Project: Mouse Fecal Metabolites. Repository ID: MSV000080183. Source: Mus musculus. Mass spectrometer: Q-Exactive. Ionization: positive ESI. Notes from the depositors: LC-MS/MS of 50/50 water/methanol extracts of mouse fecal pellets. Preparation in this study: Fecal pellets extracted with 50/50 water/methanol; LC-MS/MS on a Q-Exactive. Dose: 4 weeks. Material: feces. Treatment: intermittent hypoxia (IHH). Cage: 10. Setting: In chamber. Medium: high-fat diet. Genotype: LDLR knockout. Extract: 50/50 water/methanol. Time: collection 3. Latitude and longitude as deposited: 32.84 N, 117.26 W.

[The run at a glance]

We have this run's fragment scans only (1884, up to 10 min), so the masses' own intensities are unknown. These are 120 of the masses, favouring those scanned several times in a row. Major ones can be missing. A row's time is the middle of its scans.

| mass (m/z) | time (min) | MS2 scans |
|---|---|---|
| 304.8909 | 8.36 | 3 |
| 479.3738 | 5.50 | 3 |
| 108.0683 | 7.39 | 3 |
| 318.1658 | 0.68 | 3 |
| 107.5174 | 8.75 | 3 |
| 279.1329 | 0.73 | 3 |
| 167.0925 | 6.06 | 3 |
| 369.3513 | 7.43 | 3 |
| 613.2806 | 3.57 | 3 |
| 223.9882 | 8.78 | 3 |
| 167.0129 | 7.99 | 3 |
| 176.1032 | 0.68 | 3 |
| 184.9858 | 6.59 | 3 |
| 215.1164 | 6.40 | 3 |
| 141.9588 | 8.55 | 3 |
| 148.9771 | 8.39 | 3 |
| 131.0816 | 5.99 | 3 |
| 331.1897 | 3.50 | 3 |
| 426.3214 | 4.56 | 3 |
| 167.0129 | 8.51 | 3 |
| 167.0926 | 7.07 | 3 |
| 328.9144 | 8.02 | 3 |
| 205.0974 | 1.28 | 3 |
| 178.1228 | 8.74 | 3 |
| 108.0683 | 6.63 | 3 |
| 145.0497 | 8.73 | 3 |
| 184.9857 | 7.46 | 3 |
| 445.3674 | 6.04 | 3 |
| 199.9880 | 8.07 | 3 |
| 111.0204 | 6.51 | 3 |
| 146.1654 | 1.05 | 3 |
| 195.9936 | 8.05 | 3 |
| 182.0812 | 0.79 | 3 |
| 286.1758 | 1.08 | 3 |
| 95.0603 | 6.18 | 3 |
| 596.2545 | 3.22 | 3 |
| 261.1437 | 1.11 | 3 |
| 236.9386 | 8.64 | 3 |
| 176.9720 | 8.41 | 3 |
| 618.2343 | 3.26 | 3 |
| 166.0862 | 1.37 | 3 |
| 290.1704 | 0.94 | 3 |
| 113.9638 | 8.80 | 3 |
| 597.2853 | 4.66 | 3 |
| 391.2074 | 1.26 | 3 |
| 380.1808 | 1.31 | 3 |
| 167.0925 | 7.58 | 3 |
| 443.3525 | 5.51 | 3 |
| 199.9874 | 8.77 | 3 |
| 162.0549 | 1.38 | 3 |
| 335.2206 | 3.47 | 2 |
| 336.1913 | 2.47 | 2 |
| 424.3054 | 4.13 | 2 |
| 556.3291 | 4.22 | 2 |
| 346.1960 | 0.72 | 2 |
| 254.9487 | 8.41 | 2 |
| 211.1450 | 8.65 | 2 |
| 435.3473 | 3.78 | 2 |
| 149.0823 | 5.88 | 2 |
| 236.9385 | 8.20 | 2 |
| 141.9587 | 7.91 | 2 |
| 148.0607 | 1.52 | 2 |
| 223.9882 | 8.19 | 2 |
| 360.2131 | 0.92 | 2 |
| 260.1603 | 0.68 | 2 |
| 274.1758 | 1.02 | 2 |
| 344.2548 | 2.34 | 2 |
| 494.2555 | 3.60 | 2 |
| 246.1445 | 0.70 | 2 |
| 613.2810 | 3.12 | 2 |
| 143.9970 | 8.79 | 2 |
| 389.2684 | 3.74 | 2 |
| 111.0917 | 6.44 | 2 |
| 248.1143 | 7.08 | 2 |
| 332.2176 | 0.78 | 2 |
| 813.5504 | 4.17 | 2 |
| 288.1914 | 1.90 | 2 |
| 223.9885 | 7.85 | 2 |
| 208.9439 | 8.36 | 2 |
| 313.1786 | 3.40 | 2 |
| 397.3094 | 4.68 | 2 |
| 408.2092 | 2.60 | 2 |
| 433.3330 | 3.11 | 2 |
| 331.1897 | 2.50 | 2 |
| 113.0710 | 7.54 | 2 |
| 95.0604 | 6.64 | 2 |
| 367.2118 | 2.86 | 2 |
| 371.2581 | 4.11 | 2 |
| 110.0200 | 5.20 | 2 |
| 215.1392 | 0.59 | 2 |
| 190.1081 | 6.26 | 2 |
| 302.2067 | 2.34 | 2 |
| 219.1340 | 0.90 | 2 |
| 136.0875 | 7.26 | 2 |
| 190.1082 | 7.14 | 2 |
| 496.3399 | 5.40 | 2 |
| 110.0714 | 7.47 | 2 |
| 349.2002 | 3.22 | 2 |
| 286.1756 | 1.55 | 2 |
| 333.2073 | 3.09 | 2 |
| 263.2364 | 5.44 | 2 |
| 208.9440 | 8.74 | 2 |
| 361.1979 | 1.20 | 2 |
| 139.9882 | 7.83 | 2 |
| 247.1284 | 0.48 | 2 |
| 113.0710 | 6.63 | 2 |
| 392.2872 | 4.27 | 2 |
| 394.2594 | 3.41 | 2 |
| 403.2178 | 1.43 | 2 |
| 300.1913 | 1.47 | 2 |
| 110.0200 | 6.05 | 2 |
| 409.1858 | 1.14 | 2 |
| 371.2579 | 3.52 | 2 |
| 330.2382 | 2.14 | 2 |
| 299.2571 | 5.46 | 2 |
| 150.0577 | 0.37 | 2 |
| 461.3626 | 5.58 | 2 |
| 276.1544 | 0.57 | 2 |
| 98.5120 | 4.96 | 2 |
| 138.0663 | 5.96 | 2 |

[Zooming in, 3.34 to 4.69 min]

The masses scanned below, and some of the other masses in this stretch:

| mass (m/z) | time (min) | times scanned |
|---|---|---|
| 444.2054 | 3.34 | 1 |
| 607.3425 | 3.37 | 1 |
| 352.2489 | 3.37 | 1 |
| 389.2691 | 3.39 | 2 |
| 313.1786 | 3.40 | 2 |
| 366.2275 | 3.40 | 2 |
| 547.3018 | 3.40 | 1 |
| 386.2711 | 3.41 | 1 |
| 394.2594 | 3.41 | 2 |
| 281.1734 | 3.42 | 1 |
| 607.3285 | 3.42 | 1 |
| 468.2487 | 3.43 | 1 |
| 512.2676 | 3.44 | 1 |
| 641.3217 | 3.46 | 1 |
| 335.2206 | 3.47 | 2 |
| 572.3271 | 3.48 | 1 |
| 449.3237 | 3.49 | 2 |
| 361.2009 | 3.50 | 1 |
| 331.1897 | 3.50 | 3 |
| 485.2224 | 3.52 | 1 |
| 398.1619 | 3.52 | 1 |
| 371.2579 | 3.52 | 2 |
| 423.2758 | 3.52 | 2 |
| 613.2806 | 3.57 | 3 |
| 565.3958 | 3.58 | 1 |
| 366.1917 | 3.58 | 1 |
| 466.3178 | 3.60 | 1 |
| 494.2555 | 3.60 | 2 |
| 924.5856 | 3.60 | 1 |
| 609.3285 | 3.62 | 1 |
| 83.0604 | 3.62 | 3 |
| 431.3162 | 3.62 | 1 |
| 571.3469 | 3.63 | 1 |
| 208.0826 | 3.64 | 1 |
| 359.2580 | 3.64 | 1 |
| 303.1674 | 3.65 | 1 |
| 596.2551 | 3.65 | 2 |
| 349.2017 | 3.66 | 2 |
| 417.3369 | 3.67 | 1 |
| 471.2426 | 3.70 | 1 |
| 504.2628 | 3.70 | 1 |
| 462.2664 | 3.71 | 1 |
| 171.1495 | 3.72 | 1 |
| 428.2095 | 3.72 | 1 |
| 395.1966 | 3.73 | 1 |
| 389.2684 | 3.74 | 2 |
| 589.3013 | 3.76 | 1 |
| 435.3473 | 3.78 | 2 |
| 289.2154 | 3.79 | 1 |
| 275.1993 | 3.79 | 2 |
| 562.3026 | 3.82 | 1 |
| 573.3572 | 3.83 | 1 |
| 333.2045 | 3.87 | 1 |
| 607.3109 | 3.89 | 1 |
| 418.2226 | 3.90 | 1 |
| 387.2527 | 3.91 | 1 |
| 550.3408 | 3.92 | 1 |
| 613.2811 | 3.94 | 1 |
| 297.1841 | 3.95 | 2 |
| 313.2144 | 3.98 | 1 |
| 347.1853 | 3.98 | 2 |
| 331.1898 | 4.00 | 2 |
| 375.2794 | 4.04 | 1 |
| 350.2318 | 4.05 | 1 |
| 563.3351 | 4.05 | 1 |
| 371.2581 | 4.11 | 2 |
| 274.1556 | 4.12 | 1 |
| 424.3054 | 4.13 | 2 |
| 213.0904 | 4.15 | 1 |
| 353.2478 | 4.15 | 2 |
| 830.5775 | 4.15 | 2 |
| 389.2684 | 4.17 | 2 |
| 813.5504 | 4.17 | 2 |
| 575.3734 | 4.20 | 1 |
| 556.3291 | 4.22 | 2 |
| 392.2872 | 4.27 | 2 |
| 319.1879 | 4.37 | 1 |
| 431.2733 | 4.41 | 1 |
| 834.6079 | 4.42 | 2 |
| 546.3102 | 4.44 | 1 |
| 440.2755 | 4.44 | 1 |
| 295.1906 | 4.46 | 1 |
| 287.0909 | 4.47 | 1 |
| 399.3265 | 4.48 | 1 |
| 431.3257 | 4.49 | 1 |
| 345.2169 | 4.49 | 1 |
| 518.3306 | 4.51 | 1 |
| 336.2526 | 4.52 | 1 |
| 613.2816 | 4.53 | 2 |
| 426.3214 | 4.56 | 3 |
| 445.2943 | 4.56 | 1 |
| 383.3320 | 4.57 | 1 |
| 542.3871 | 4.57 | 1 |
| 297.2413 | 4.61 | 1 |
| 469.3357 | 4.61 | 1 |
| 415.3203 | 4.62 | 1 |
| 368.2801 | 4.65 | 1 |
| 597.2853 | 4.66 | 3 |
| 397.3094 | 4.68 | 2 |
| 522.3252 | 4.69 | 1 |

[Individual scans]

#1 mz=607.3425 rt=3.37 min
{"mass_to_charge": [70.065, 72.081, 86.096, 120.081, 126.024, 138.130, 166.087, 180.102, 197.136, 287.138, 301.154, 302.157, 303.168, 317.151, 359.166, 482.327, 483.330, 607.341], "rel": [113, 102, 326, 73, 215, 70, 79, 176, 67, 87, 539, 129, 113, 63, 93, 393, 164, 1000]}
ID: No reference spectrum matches. No formula scored well. Low-mass fragments fit 120.081 C8H10N+, 86.096 C5H12N+, 72.081 C4H10N+, 70.065 C4H8N+. Possible markers: 86.096 (leucine or isoleucine immonium), 70.065 (proline immonium).

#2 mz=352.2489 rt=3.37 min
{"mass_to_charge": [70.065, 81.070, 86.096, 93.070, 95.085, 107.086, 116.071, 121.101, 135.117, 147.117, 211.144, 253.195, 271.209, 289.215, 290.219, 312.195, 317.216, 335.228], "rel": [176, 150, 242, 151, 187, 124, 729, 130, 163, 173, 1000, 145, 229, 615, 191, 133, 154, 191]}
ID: Ion formula probably C20H34NO4+. Confidence 0.58.
Peak assignments:
- 81.070 C6H9+
- 93.070 C7H9+
- 95.085 C7H11+
- 107.086 C8H11+
- 121.101 C9H13+
- 135.117 C10H15+
- 147.117 C11H15+
- 253.195 C19H25+
- 289.215 C19H29O2+ (loss of CH5NO2)

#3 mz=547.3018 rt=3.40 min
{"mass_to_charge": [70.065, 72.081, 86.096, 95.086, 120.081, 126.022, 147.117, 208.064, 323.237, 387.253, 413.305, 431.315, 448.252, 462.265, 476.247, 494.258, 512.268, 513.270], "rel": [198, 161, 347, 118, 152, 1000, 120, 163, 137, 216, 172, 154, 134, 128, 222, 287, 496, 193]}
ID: C26H47N2O8S+; most likely C26H43NO8S as [M+NH4]+. No structure assigned. Confidence 0.79.
Peak assignments:
- 70.065 C4H8N+
- 72.081 C4H10N+
- 86.096 C5H12N+
- 95.086 C7H11+
- 120.081 C8H10N+
- 126.022 C2H8NO3S+
- 147.117 C11H15+
- 208.064 C7H14NO4S+
- 387.253 C24H35O4+
- 448.252 C25H38NO4S+
- 476.247 C26H38NO5S+
- 494.258 C26H40NO6S+ (loss of 2 H2O + NH3)
- 512.268 C26H42NO7S+ (loss of H2O + NH3)

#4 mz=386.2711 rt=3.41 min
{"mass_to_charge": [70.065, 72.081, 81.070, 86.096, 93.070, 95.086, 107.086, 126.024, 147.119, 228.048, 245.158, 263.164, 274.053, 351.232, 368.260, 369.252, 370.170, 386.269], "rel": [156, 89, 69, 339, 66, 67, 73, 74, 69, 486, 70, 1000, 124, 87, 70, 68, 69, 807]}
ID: Ion formula probably C24H36NO3+. This scan alone may not settle the call. Confidence 0.80.
Peak assignments:
- 70.065 C4H8N+
- 72.081 C4H10N+
- 81.070 C6H9+
- 86.096 C5H12N+
- 93.070 C7H9+
- 95.086 C7H11+
- 107.086 C8H11+
- 263.164 C16H23O3+
- 351.232 C24H31O2+ (loss of H2O + NH3)
- 368.260 C24H34NO2+ (loss of H2O)
- 386.269 precursor

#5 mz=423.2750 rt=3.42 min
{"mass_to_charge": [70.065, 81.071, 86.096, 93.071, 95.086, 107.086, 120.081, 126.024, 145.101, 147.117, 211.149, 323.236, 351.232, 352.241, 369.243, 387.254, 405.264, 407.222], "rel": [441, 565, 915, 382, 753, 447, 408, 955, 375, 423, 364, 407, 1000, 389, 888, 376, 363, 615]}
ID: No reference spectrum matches. No formula scored well. Neutral losses: H2O to 405.264, 2 H2O to 387.254, 3 H2O to 369.243. Low-mass fragments fit 147.117 C11H15+, 145.101 C11H13+, 120.081 C8H10N+, 107.086 C8H11+, 95.086 C7H11+, 93.071 C7H9+, 86.096 C5H12N+, 81.071 C6H9+, 70.065 C4H8N+. Possible markers: 120.081 (phenylalanine immonium), 86.096 (leucine or isoleucine immonium), 70.065 (proline immonium).

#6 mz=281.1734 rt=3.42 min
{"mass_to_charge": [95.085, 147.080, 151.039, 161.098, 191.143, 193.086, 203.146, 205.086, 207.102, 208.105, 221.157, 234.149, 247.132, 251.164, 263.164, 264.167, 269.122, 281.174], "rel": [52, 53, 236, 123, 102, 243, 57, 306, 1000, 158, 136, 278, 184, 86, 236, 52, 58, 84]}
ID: C16H25O4+; most likely C16H24O4 as [M+H]+. No structure assigned. Confidence 0.72.
Peak assignments:
- 95.085 C7H11+
- 147.080 C10H11O+
- 151.039 C8H7O3+
- 191.143 C13H19O+ (loss of C3H6O3)
- 193.086 C11H13O3+ (loss of C5H12O)
- 207.102 C12H15O3+ (loss of C4H10O)
- 247.132 C15H19O3+
- 251.164 C15H23O3+ (loss of CH2O)
- 263.164 C16H23O3+ (loss of H2O)
- 281.174 precursor

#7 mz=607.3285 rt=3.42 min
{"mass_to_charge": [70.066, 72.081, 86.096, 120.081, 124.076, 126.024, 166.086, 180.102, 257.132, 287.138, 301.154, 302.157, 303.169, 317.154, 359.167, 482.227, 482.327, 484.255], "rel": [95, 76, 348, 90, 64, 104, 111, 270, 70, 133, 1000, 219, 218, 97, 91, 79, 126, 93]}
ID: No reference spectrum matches. No formula scored well. Low-mass fragments fit 120.081 C8H10N+, 86.096 C5H12N+, 72.081 C4H10N+, 70.066 C4H8N+.

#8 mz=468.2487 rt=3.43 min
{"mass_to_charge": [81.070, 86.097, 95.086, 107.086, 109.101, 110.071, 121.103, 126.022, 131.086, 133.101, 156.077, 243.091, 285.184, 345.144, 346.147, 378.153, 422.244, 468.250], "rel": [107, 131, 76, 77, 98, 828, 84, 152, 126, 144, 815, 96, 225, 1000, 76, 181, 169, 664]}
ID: Ion formula probably C26H34N3O5+. Confidence 0.71.
Peak assignments:
- 81.070 C6H9+
- 86.097 C5H12N+
- 95.086 C7H11+
- 107.086 C8H11+
- 109.101 C8H13+
- 110.071 C5H8N3+
- 131.086 C10H11+
- 133.101 C10H13+
- 156.077 C6H10N3O2+
- 243.091 C17H11N2+
- 285.184 C19H25O2+
- 345.144 C18H21N2O5+
- 422.244 C25H32N3O3+ (loss of CH2O2)
- 468.250 precursor

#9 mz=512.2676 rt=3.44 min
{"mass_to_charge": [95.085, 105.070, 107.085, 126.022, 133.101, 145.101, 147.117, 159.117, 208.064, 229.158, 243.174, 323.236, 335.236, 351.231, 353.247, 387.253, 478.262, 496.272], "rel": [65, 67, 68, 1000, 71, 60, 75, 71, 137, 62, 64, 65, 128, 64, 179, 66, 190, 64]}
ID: C26H42NO7S+; most likely C26H41NO7S as [M+H]+. No structure assigned. Confidence 0.82.
Peak assignments:
- 95.085 C7H11+
- 105.070 C8H9+
- 107.085 C8H11+
- 126.022 C2H8NO3S+
- 133.101 C10H13+
- 145.101 C11H13+
- 147.117 C11H15+
- 159.117 C12H15+
- 208.064 C7H14NO4S+
- 229.158 C16H21O+
- 243.174 C17H23O+
- 323.236 C23H31O+
- 335.236 C24H31O+
- 351.231 C24H31O2+
- 353.247 C24H33O2+
- 387.253 C24H35O4+

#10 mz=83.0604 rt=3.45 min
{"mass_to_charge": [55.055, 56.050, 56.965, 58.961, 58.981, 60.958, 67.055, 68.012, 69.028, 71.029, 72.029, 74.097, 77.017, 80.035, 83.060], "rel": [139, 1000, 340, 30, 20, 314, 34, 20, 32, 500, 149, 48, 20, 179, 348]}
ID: The ion is C4H7N2+. This scan alone may not settle the call.

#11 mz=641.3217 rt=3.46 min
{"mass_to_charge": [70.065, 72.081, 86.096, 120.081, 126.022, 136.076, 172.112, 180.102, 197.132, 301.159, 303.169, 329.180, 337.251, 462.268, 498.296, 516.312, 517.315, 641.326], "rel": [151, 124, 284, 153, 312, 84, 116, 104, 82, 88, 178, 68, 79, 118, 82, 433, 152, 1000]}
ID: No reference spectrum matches. No formula scored well. Low-mass fragments fit 172.112 C12H14N+, 120.081 C8H10N+, 86.096 C5H12N+, 72.081 C4H10N+, 70.065 C4H8N+. Possible markers: 120.081 (phenylalanine immonium), 86.096 (leucine or isoleucine immonium), 70.065 (proline immonium).

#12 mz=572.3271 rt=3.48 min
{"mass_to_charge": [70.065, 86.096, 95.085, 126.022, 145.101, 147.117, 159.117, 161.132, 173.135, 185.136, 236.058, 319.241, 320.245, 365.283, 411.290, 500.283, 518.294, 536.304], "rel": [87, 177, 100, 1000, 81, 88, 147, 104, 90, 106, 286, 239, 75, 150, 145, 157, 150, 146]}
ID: C29H50NO8S+; most likely C29H49NO8S as [M+H]+. No structure assigned. Confidence 0.75.
Peak assignments:
- 70.065 C4H8N+
- 86.096 C5H12N+
- 95.085 C7H11+
- 126.022 C2H8NO3S+
- 145.101 C11H13+
- 147.117 C11H15+
- 159.117 C12H15+
- 161.132 C12H17+
- 173.135 C10H21S+
- 185.136 C11H21S+
- 236.058 C8H14NO5S+
- 365.283 C26H37O+
- 500.283 C29H42NO4S+
- 518.294 C29H44NO5S+ (loss of 3 H2O)
- 536.304 C29H46NO6S+ (loss of 2 H2O)

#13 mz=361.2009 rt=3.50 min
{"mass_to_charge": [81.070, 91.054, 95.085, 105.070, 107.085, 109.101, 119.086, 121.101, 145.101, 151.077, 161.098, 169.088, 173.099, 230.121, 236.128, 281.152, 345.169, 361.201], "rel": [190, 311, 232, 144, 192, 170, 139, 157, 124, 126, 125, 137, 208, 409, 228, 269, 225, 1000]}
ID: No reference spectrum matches. No formula scored well. Low-mass fragments fit 145.101 C11H13+, 121.101 C9H13+, 119.086 C9H11+, 109.101 C8H13+, 107.085 C8H11+, 105.070 C8H9+, 95.085 C7H11+, 91.054 C7H7+, 81.070 C6H9+. Possible markers: 91.054 (benzyl or tropylium).

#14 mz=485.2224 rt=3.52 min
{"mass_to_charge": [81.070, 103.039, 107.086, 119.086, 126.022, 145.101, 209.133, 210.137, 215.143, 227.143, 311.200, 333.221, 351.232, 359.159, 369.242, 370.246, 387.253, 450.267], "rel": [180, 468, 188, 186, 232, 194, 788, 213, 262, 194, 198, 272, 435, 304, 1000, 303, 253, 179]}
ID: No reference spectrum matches. No formula scored well. Low-mass fragments fit 145.101 C11H13+, 119.086 C9H11+, 107.086 C8H11+, 103.039 C4H7O3+, 81.070 C6H9+.

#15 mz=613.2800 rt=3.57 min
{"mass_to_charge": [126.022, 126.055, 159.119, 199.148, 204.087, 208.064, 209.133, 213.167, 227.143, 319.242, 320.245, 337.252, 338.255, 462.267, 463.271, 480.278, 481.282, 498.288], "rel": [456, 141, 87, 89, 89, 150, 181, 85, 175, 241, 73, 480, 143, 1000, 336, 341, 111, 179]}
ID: Tentatively 3-Sulfocholyltaurine, CC(CCC(=O)NCCS(=O)(=O)O)C1CCC2C3C(O)CC4CC(OS(=O)(=O)O)CCC4(C)C3CC(O)C12C or a related isomer (C26H45NO10S2, [M+NH4]+). Confidence 0.52.
Peak assignments:
- 126.022 C2H8NO3S+
- 126.055 C6H8NO2+
- 199.148 C15H19+
- 208.064 C7H14NO4S+
- 213.167 C13H25S+
- 227.143 C16H19O+
Possible structures for C26H45NO10S2 [M+NH4]+ (probability):
- 3-Sulfocholyltaurine, CC(CCC(=O)NCCS(=O)(=O)O)C1CCC2C3C(O)CC4CC(OS(=O)(=O)O)CCC4(C)C3CC(O)C12C, p=0.28
- CC(CCC(=O)NCCS(=O)(=O)O)C1CCC2C3C(OS(=O)(=O)O)CC4CC(O)CCC4(C)C3CC(O)C12C, p=0.14
- CC(CCC(=O)NCCS(=O)(=O)O)C1CCC2C3C(O)CC4CC(O)CCC4(C)C3CC(OS(=O)(=O)O)C12C (in silico), p=0.03
- something else, p=0.55

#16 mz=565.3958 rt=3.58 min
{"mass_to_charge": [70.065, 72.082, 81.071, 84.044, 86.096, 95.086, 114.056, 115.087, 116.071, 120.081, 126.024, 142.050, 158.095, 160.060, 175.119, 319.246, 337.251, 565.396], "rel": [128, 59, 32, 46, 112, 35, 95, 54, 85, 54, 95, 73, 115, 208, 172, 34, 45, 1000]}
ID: Likely Arg-CA, CC(CCC(=O)NC(CCCNC(=N)N)C(=O)O)C1CCC2C3C(O)CC4CC(O)CCC4(C)C3CC(O)C12C or a close isomer (C30H52N4O6, [M+H]+). Confidence 0.86. Class: Steroids and steroid derivatives.
Peak assignments:
- 70.065 C4H8N+
- 72.082 C4H10N+
- 81.071 C6H9+
- 84.044 C4H6NO+
- 86.096 C5H12N+
- 95.086 C7H11+
- 115.087 C5H11N2O+
- 116.071 C5H10NO2+
- 120.081 C8H10N+
- 142.050 C6H8NO3+
- 160.060 C6H10NO4+
- 175.119 C6H15N4O2+
- 565.396 precursor

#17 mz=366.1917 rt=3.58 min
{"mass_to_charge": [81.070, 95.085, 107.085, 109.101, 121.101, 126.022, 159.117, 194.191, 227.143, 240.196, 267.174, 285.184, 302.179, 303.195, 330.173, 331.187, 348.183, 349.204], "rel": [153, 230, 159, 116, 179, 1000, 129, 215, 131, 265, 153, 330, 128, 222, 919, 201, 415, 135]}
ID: C16H32NO6S+; most likely C16H31NO6S as [M+H]+. No structure assigned. This scan alone may not settle the call. Confidence 0.86.
Peak assignments:
- 81.070 C6H9+
- 95.085 C7H11+
- 107.085 C8H11+
- 109.101 C8H13+
- 121.101 C9H13+
- 126.022 C2H8NO3S+
- 159.117 C12H15+
- 194.191 C13H24N+
- 240.196 C14H26NO2+
- 302.179 C15H28NO3S+ (loss of CH2O2 + H2O)
- 330.173 C16H28NO4S+ (loss of 2 H2O)
- 348.183 C16H30NO5S+ (loss of H2O)
Possible structures for C16H31NO6S [M+H]+ (probability):
- O=C(O)CCCCCCCCCCCCC(=O)NCCS(=O)(=O)O (in silico), p=0.14
- something else, p=0.86

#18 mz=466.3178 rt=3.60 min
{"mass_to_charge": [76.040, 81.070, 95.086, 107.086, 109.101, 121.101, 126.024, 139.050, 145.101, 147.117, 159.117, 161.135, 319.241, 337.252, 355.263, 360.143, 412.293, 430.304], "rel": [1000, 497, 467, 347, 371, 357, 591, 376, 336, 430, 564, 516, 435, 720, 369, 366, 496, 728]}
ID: Tentatively glycohyocholic acid, CC(CCC(=O)NCC(=O)O)C1CCC2C3C(O)C(O)C4CC(O)CCC4(C)C3CCC12C or a related isomer (C26H43NO6, [M+H]+). Confidence 0.67.
Peak assignments:
- 76.040 C2H6NO2+
- 81.070 C6H9+
- 95.086 C7H11+
- 107.086 C8H11+
- 109.101 C8H13+
- 121.101 C9H13+
- 145.101 C11H13+
- 147.117 C11H15+
- 159.117 C12H15+
- 319.241 C24H31+
- 337.252 C24H33O+
- 355.263 C24H35O2+

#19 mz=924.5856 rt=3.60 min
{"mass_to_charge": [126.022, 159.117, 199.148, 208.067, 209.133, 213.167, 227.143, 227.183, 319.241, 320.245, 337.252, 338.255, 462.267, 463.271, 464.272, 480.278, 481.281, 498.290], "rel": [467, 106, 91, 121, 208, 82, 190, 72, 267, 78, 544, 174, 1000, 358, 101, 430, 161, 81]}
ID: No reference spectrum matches. No formula scored well. Low-mass fragments fit 159.117 C12H15+.

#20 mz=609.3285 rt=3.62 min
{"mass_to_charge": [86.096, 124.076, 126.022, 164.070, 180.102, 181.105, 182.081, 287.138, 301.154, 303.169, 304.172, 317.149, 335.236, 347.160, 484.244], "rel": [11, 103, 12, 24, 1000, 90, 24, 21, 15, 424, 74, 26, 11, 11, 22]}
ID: Ion formula probably C33H45N4O7+. Confidence 0.87. Class: Tetrapyrroles and derivatives.
Peak assignments:
- 124.076 C7H10NO+
- 180.102 C10H14NO2+
- 303.169 C17H23N2O3+

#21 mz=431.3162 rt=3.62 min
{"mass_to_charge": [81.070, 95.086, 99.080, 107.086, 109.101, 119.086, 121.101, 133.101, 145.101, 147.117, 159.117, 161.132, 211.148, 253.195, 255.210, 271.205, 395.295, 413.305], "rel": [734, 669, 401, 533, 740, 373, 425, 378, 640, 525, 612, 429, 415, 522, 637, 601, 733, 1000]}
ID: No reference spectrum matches. No formula scored well. Neutral losses: H2O to 413.305, 2 H2O to 395.295. Low-mass fragments fit 161.132 C12H17+, 159.117 C12H15+, 147.117 C11H15+, 145.101 C11H13+, 133.101 C10H13+, 121.101 C9H13+, 119.086 C9H11+, 109.101 C8H13+, 107.086 C8H11+, 95.086 C7H11+, 81.070 C6H9+.

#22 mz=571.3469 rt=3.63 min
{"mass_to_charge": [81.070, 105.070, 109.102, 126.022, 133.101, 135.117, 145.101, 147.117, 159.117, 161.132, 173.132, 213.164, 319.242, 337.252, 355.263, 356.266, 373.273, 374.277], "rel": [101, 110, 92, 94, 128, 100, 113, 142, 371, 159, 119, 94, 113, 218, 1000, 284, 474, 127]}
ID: C30H51O10+; most likely C30H50O10 as [M+H]+. No structure assigned. Confidence 0.98.
Peak assignments:
- 81.070 C6H9+
- 105.070 C8H9+
- 109.102 C8H13+
- 133.101 C10H13+
- 135.117 C10H15+
- 145.101 C11H13+
- 147.117 C11H15+
- 159.117 C12H15+
- 161.132 C12H17+
- 173.132 C13H17+
- 213.164 C16H21+
- 373.273 C24H37O3+
Possible structures for C30H50O10 [M+H]+ (probability):
- CC(CCC(=O)O)C1CCC2C3C(O)C(O)C4CC(OC5OC(CO)C(O)C(O)C5O)CCC4(C)C3CCC12C, p=0.10
- CC(CCC(=O)O)C1CCC2C3C(O)C(OC4OC(CO)C(O)C(O)C4O)C4CC(O)CCC4(C)C3CCC12C (in silico), p=0.06
- something else, p=0.84

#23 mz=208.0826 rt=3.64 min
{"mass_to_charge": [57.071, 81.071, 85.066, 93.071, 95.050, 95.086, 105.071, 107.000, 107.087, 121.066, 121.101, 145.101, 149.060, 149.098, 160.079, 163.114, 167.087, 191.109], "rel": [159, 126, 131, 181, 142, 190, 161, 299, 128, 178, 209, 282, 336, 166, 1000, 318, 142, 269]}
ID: Ion formula probably C8H18NOS2+. Confidence 0.70.
Peak assignments:
- 57.071 C4H9+
- 81.071 C6H9+
- 85.066 C5H9O+
- 93.071 C7H9+
- 95.050 C6H7O+
- 95.086 C7H11+
- 105.071 C8H9+
- 107.000 C3H7S2+
- 107.087 C8H11+
- 160.079 C7H14NOS+ (loss of CH4S)
Possible structures for C8H17NOS2 [M+H]+ (probability):
- Dihydrolipoamide, NC(=O)CCCCC(S)CCS, p=0.47
- something else, p=0.53

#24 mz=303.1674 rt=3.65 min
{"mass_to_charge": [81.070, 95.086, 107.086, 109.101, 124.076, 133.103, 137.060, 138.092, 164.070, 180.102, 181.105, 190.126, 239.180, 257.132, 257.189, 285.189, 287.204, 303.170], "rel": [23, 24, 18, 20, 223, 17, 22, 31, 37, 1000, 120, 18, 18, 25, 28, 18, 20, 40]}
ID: Ion formula probably C17H23N2O3+. Confidence 0.53.
Peak assignments:
- 124.076 C7H10NO+
- 180.102 C10H14NO2+
- 303.170 precursor

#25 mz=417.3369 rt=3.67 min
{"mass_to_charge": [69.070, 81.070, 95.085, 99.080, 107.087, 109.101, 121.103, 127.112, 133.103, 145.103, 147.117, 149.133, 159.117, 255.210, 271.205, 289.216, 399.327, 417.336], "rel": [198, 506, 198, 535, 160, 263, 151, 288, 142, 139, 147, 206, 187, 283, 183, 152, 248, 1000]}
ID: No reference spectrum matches. No formula scored well. Neutral losses: H2O to 399.327. Low-mass fragments fit 159.117 C12H15+, 149.133 C11H17+, 147.117 C11H15+, 109.101 C8H13+, 107.087 C8H11+, 95.085 C7H11+, 81.070 C6H9+, 69.070 C5H9+.

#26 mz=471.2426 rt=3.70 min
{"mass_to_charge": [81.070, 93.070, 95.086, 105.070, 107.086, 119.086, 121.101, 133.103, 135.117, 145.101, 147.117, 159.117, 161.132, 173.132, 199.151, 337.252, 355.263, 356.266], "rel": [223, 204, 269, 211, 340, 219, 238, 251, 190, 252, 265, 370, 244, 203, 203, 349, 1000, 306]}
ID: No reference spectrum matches. No formula scored well. Low-mass fragments fit 173.132 C13H17+, 161.132 C12H17+, 159.117 C12H15+, 147.117 C11H15+, 145.101 C11H13+, 135.117 C10H15+, 121.101 C9H13+, 119.086 C9H11+, 107.086 C8H11+, 105.070 C8H9+, 95.086 C7H11+, 93.070 C7H9+, 81.070 C6H9+.

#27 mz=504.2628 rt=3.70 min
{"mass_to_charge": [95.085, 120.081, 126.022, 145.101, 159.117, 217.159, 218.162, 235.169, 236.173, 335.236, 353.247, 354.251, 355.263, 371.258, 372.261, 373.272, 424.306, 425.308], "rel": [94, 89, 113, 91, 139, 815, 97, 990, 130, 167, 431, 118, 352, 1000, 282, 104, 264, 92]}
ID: Ion formula probably C24H42NO8S+.

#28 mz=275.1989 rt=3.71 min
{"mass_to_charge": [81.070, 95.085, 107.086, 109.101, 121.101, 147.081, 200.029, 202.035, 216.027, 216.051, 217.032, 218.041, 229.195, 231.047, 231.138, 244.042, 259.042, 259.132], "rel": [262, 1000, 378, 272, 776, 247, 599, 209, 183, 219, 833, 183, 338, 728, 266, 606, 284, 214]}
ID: Ion formula probably C18H27O2+.

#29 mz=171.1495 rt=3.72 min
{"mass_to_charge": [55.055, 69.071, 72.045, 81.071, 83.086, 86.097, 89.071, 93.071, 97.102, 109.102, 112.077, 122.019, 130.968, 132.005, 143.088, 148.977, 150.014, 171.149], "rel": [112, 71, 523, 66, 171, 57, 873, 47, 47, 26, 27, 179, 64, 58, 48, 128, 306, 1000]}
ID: Tentatively 3-Cyclohexyl-1,1-dimethylurea, CN(C)C(=O)NC1CCCCC1 (C9H18N2O, [M+H]+). Confidence 0.62.
Peak assignments:
- 55.055 C4H7+
- 69.071 C5H9+
- 72.045 C3H6NO+ (loss of C6H13N)
- 81.071 C6H9+ (loss of C3H10N2O)
- 83.086 C6H11+ (loss of C3H8N2O)
- 86.097 C5H12N+ (loss of C4H7NO)
- 89.071 C3H9N2O+ (loss of C6H10)
- 93.071 C7H9+
- 97.102 C7H13+ (loss of C2H6N2O)
- 171.149 precursor
Possible structures for C9H18N2O [M+H]+ (probability):
- 3-Cyclohexyl-1,1-dimethylurea, CN(C)C(=O)NC1CCCCC1, p=0.62
- something else, p=0.38

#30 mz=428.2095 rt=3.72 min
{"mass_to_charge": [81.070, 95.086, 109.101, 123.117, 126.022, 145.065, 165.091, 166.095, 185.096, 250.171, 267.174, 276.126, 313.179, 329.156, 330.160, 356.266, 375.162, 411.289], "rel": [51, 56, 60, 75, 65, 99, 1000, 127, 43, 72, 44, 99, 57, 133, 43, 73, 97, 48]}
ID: Ion formula probably C21H34NO6S+. Confidence 0.80.
Peak assignments:
- 81.070 C6H9+
- 95.086 C7H11+
- 109.101 C8H13+
- 123.117 C9H15+
- 126.022 C2H8NO3S+
- 145.065 C10H9O+
- 165.091 C10H13O2+
- 185.096 C13H13O+
- 267.174 C19H23O+
- 276.126 C12H22NO4S+
- 313.179 C20H25O3+
- 329.156 C20H25O2S+
- 375.162 C21H27O4S+ (loss of 2 H2O + NH3)

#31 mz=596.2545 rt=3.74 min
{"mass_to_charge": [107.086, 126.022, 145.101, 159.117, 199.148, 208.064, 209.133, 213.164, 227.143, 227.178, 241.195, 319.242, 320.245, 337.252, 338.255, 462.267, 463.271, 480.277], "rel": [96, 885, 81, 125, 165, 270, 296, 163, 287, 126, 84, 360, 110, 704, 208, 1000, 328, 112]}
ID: Appears at about the same time as scan 15, and together they fit one molecule, C26H45NO10S2, as [M+NH4]+ there and [M+H]+ here. Tentatively 3-Sulfocholyltaurine, CC(CCC(=O)NCCS(=O)(=O)O)C1CCC2C3C(O)CC4CC(OS(=O)(=O)O)CCC4(C)C3CC(O)C12C or a related isomer (C26H45NO10S2, [M+H]+). Confidence 0.52.
Peak assignments:
- 107.086 C8H11+
- 126.022 C2H8NO3S+
- 145.101 C11H13+
- 159.117 C12H15+
- 199.148 C15H19+
- 208.064 C7H14NO4S+
- 209.133 C16H17+
- 213.164 C16H21+
- 227.143 C16H19O+
- 227.178 C17H23+
- 241.195 C18H25+
- 319.242 C24H31+
- 337.252 C24H33O+
Possible structures for C26H45NO10S2 [M+H]+ (probability):
- 3-Sulfocholyltaurine, CC(CCC(=O)NCCS(=O)(=O)O)C1CCC2C3C(O)CC4CC(OS(=O)(=O)O)CCC4(C)C3CC(O)C12C, p=0.40
- CC(CCC(=O)NCCS(=O)(=O)O)C1CCC2C3C(OS(=O)(=O)O)CC4CC(O)CCC4(C)C3CC(O)C12C, p=0.13
- CC(CCC(=O)NCCS(=O)(=O)O)C1CCC2C3C(OS(=O)(=O)O)C(O)C4CC(O)CCC4(C)C3CCC12C, p=0.06
- something else, p=0.41

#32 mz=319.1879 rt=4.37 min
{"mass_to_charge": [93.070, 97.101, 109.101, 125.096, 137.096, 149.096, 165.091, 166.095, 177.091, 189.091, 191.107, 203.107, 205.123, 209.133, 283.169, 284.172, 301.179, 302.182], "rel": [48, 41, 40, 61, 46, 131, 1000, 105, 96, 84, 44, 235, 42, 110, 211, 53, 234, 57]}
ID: C19H27O4+; most likely C19H26O4 as [M+H]+. No structure assigned. Confidence 0.84.
Peak assignments:
- 93.070 C7H9+
- 97.101 C7H13+
- 109.101 C8H13+
- 125.096 C8H13O+
- 137.096 C9H13O+
- 149.096 C10H13O+
- 165.091 C10H13O2+
- 177.091 C11H13O2+
- 189.091 C12H13O2+
- 191.107 C12H15O2+
- 203.107 C13H15O2+
- 205.123 C13H17O2+
- 209.133 C16H17+
- 283.169 C19H23O2+ (loss of 2 H2O)
- 301.179 C19H25O3+ (loss of H2O)
Possible structures for C19H26O4 [M+H]+ (probability):
- Cc1c(C)c2c(c(C)c1O)C=CC(C)(CCCC(C)C(=O)O)O2 (in silico), p=0.12
- something else, p=0.88

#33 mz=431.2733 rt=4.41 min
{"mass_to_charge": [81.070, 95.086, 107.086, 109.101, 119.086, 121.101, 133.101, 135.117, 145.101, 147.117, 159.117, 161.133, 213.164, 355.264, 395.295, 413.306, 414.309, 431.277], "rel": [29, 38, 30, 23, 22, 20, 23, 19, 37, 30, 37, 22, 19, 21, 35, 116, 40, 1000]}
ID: C24H40NaO5+; most likely C24H40O5 as [M+Na]+. No structure assigned. This scan alone may not settle the call. Confidence 0.79.
Peak assignments:
- 81.070 C6H9+
- 95.086 C7H11+
- 107.086 C8H11+
- 109.101 C8H13+
- 119.086 C9H11+
- 121.101 C9H13+
- 133.101 C10H13+
- 135.117 C10H15+
- 145.101 C11H13+
- 147.117 C11H15+
- 159.117 C12H15+
- 161.133 C12H17+
- 213.164 C16H21+
- 355.264 C24H35O2+
- 431.277 precursor
Possible structures for C24H40O5 [M+Na]+ (probability):
- Muricholic acid, CC(CCC(=O)O)C1CCC2C3C(O)C(O)C4CC(O)CCC4(C)C3CCC12C, p=0.08
- 3alpha,11beta,12beta-Trihydroxy-5beta-cholan-24-oic Acid, CC(CCC(=O)O)C1CCC2C3CCC4CC(O)CCC4(C)C3C(O)C(O)C12C, p=0.04
- 1,3,12-Trihydroxycholan-24-oic acid, CC(CCC(=O)O)C1CCC2C3CCC4CC(O)CC(O)C4(C)C3CC(O)C12C, p=0.03
- something else, p=0.85

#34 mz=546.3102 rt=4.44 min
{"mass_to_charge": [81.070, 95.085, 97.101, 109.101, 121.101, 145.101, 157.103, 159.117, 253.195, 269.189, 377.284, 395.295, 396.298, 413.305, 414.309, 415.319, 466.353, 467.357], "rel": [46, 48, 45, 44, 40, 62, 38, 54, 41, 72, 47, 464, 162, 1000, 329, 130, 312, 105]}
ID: Ion formula probably C27H48NO8S+. This scan alone may not settle the call.

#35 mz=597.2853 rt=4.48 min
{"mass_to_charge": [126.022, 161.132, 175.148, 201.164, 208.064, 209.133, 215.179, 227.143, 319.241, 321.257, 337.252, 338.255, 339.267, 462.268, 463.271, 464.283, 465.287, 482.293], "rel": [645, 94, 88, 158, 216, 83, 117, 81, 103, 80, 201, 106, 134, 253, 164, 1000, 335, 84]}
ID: Tentatively Taurochenodeoxycholic acid 3-sulfate, CC(CCC(=O)NCCS(=O)(=O)O)C1CCC2C3C(O)CC4CC(OS(=O)(=O)O)CCC4(C)C3CCC12C or a related isomer (C26H45NO9S2, [M+NH4]+). Confidence 0.58.
Peak assignments:
- 126.022 C2H8NO3S+
- 161.132 C12H17+
- 175.148 C13H19+
- 201.164 C15H21+
- 208.064 C7H14NO4S+
- 215.179 C16H23+
- 227.143 C16H19O+
- 338.255 C16H36NO6+
- 339.267 C24H35O+
- 463.271 C23H43O7S+
Possible structures for C26H45NO9S2 [M+NH4]+ (probability):
- Taurochenodeoxycholic acid 3-sulfate, CC(CCC(=O)NCCS(=O)(=O)O)C1CCC2C3C(O)CC4CC(OS(=O)(=O)O)CCC4(C)C3CCC12C, p=0.18
- Taurochenodeoxycholic acid 7-sulfate, CC(CCC(=O)NCCS(=O)(=O)O)C1CCC2C3C(OS(=O)(=O)O)CC4CC(O)CCC4(C)C3CCC12C, p=0.04
- something else, p=0.78

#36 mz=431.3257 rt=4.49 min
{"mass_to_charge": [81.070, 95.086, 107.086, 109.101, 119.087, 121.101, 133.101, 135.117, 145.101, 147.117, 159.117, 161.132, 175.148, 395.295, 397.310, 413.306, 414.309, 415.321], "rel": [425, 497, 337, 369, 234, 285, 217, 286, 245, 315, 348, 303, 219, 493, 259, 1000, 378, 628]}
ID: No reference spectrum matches. No formula scored well. Low-mass fragments fit 161.132 C12H17+, 159.117 C12H15+, 147.117 C11H15+, 145.101 C11H13+, 135.117 C10H15+, 133.101 C10H13+, 121.101 C9H13+, 109.101 C8H13+, 107.086 C8H11+, 95.086 C7H11+, 81.070 C6H9+.

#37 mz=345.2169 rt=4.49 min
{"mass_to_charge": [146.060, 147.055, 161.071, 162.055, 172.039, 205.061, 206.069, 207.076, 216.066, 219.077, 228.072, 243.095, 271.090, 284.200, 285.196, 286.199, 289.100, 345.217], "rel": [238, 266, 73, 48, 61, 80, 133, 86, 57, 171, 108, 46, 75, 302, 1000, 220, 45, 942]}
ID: C20H29N2O3+; most likely C20H28N2O3 as [M+H]+. No structure assigned. Confidence 0.85.
Peak assignments:
- 146.060 C9H8NO+
- 147.055 C8H7N2O+
- 161.071 C9H9N2O+
- 162.055 C9H8NO2+
- 172.039 C10H6NO2+
- 205.061 C10H9N2O3+
- 206.069 C10H10N2O3+•
- 207.076 C10H11N2O3+
- 216.066 C12H10NO3+
- 219.077 C11H11N2O3+
- 284.200 C19H26NO+ (loss of CH3NO2)
- 285.196 C18H25N2O+ (loss of C2H4O2)
- 345.217 precursor

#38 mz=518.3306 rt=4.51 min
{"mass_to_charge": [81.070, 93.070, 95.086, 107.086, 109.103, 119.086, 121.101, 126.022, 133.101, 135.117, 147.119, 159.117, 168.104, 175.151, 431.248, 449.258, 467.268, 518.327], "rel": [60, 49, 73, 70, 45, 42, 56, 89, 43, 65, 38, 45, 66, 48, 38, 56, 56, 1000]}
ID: Ion formula probably C30H48NO4S+. Confidence 0.56.
Peak assignments:
- 81.070 C6H9+
- 93.070 C7H9+
- 95.086 C7H11+
- 107.086 C8H11+
- 119.086 C9H11+
- 121.101 C9H13+
- 126.022 C2H8NO3S+
- 133.101 C10H13+
- 135.117 C10H15+
- 159.117 C12H15+
- 175.151 C10H23S+
- 431.248 C25H37NO3S+•
- 449.258 C25H39NO4S+•
- 518.327 precursor

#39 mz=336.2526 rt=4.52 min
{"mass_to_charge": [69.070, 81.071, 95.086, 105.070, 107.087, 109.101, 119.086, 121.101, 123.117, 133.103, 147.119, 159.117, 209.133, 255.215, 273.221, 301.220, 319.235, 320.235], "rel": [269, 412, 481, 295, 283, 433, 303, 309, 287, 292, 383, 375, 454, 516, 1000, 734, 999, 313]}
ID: The ion is C20H34NO3+.

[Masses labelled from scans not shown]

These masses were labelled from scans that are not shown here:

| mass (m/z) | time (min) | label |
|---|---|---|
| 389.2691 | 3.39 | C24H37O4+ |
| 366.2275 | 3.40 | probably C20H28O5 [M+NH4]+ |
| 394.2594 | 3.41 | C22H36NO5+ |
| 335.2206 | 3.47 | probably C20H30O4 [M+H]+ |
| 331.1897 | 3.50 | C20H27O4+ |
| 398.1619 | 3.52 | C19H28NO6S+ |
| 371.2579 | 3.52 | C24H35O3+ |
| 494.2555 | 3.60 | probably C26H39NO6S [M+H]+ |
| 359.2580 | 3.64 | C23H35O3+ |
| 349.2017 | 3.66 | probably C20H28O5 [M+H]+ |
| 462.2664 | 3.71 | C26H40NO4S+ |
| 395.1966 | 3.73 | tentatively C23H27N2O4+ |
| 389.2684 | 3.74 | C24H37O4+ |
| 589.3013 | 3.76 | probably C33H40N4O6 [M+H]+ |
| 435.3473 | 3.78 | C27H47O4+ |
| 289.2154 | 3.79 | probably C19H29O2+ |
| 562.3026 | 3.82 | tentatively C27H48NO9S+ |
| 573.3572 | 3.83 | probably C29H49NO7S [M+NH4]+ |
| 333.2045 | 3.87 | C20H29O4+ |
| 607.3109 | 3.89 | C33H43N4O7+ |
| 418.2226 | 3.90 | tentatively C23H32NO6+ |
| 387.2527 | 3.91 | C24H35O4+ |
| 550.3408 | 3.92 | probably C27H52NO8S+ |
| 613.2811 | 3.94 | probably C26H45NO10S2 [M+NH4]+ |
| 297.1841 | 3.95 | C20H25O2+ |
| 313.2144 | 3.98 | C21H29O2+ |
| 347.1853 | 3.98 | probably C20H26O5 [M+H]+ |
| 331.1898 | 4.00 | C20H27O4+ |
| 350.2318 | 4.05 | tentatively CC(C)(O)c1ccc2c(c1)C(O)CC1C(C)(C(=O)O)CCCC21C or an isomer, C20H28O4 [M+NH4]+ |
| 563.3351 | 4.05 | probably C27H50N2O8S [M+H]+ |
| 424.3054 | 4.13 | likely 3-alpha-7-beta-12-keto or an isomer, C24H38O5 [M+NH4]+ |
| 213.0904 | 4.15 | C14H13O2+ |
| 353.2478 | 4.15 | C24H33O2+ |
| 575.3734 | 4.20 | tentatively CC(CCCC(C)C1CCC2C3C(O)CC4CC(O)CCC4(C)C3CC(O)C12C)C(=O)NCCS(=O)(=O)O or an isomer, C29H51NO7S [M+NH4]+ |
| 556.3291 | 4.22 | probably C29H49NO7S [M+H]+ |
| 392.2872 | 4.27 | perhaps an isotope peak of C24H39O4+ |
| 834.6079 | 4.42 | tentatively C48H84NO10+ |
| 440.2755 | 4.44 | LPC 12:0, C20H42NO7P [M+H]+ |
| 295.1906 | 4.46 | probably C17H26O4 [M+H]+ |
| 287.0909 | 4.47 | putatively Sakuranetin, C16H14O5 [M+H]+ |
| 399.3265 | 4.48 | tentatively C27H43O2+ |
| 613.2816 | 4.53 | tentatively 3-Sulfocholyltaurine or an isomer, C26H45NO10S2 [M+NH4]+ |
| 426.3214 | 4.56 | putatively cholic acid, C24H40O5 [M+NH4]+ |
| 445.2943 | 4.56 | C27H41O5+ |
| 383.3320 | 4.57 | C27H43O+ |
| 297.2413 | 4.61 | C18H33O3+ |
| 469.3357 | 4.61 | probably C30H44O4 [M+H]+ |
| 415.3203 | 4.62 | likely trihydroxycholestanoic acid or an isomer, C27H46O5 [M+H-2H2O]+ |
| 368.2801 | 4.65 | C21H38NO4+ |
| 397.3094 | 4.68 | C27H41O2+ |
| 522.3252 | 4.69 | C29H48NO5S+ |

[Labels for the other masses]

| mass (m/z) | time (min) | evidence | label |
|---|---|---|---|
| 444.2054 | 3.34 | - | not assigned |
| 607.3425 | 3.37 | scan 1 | not assigned |
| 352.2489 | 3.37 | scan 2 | tentatively C20H34NO4+ |
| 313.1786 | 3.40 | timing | probably [M+H-2H2O]+ of the molecule that gives 366.2275 (C20H28O5) |
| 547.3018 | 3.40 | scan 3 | probably C26H43NO8S [M+NH4]+ |
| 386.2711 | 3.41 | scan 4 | tentatively C24H36NO3+ |
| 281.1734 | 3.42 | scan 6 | probably C16H24O4 [M+H]+ |
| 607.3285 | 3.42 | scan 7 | not assigned |
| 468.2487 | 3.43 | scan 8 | tentatively C26H34N3O5+ |
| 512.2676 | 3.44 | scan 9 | probably C26H41NO7S [M+H]+ |
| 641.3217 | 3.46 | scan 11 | not assigned |
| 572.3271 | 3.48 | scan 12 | probably C29H49NO8S [M+H]+ |
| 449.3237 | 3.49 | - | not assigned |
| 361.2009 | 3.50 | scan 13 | not assigned |
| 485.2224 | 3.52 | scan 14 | not assigned |
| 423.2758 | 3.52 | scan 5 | not assigned |
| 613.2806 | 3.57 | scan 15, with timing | probably [M+NH4]+ of the molecule that gives 596.2551 (tentatively 3-Sulfocholyltaurine or an isomer) |
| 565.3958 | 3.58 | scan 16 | likely Arg-CA or an isomer, C30H52N4O6 [M+H]+ |
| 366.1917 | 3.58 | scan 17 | probably C16H31NO6S [M+H]+ |
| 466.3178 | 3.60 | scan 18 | tentatively glycohyocholic acid or an isomer, C26H43NO6 [M+H]+ |
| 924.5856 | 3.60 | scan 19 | not assigned |
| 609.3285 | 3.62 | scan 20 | tentatively C33H45N4O7+ |
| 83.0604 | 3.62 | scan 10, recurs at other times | probably C4H7N2+ (perhaps background, or a peak's tail) |
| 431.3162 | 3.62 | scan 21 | not assigned |
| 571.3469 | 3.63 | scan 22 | probably C30H50O10 [M+H]+ |
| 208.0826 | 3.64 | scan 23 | tentatively C8H18NOS2+ |
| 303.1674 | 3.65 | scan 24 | tentatively C17H23N2O3+ |
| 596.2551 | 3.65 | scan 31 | tentatively 3-Sulfocholyltaurine or an isomer, C26H45NO10S2 [M+H]+ |
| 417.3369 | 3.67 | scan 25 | not assigned |
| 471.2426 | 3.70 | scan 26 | not assigned |
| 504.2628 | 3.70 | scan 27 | tentatively C24H42NO8S+ |
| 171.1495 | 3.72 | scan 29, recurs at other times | tentatively 3-Cyclohexyl-1,1-dimethylurea, C9H18N2O [M+H]+ (perhaps background, or a peak's tail) |
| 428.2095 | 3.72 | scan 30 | tentatively C21H34NO6S+ |
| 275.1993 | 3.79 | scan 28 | tentatively C18H27O2+ |
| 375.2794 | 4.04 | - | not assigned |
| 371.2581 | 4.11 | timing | probably [M+H-2H2O]+ of the molecule that gives 424.3054 (likely 3-alpha-7-beta-12-keto or an isomer) |
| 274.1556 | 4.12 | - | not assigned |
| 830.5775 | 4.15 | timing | probably [2M+NH4]+ of the molecule that gives 424.3054 (likely 3-alpha-7-beta-12-keto or an isomer) |
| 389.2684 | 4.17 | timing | probably [M+H-H2O]+ of the molecule that gives 424.3054 (likely 3-alpha-7-beta-12-keto or an isomer) |
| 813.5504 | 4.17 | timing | probably [2M+H]+ of the molecule that gives 424.3054 (likely 3-alpha-7-beta-12-keto or an isomer) |
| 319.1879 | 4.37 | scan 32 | probably C19H26O4 [M+H]+ |
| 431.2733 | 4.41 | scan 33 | probably C24H40O5 [M+Na]+ |
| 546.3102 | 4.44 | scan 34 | tentatively C27H48NO8S+ |
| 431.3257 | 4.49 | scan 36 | not assigned |
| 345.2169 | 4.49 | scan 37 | probably C20H28N2O3 [M+H]+ |
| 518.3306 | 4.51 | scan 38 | tentatively C30H48NO4S+ |
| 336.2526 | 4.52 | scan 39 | probably C20H34NO3+ |
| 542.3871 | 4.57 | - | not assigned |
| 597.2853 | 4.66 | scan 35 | tentatively Taurochenodeoxycholic acid 3-sulfate or an isomer, C26H45NO9S2 [M+NH4]+ |

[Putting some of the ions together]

- At 3.40 min, 2 masses probably come from one molecule, C20H28O5: 366.2275 [M+NH4]+ and 313.1786 [M+H-2H2O]+.
- At 3.65 min, 2 masses probably come from one molecule, tentatively 3-Sulfocholyltaurine or an isomer (C26H45NO10S2): 596.2551 [M+H]+ and 613.2806 [M+NH4]+.
- At 4.13 min, 5 masses probably come from one molecule, likely 3-alpha-7-beta-12-keto or an isomer (C24H38O5): 424.3054 [M+NH4]+, 389.2684 [M+H-H2O]+, 371.2581 [M+H-2H2O]+, 813.5504 [2M+H]+ and 830.5775 [2M+NH4]+.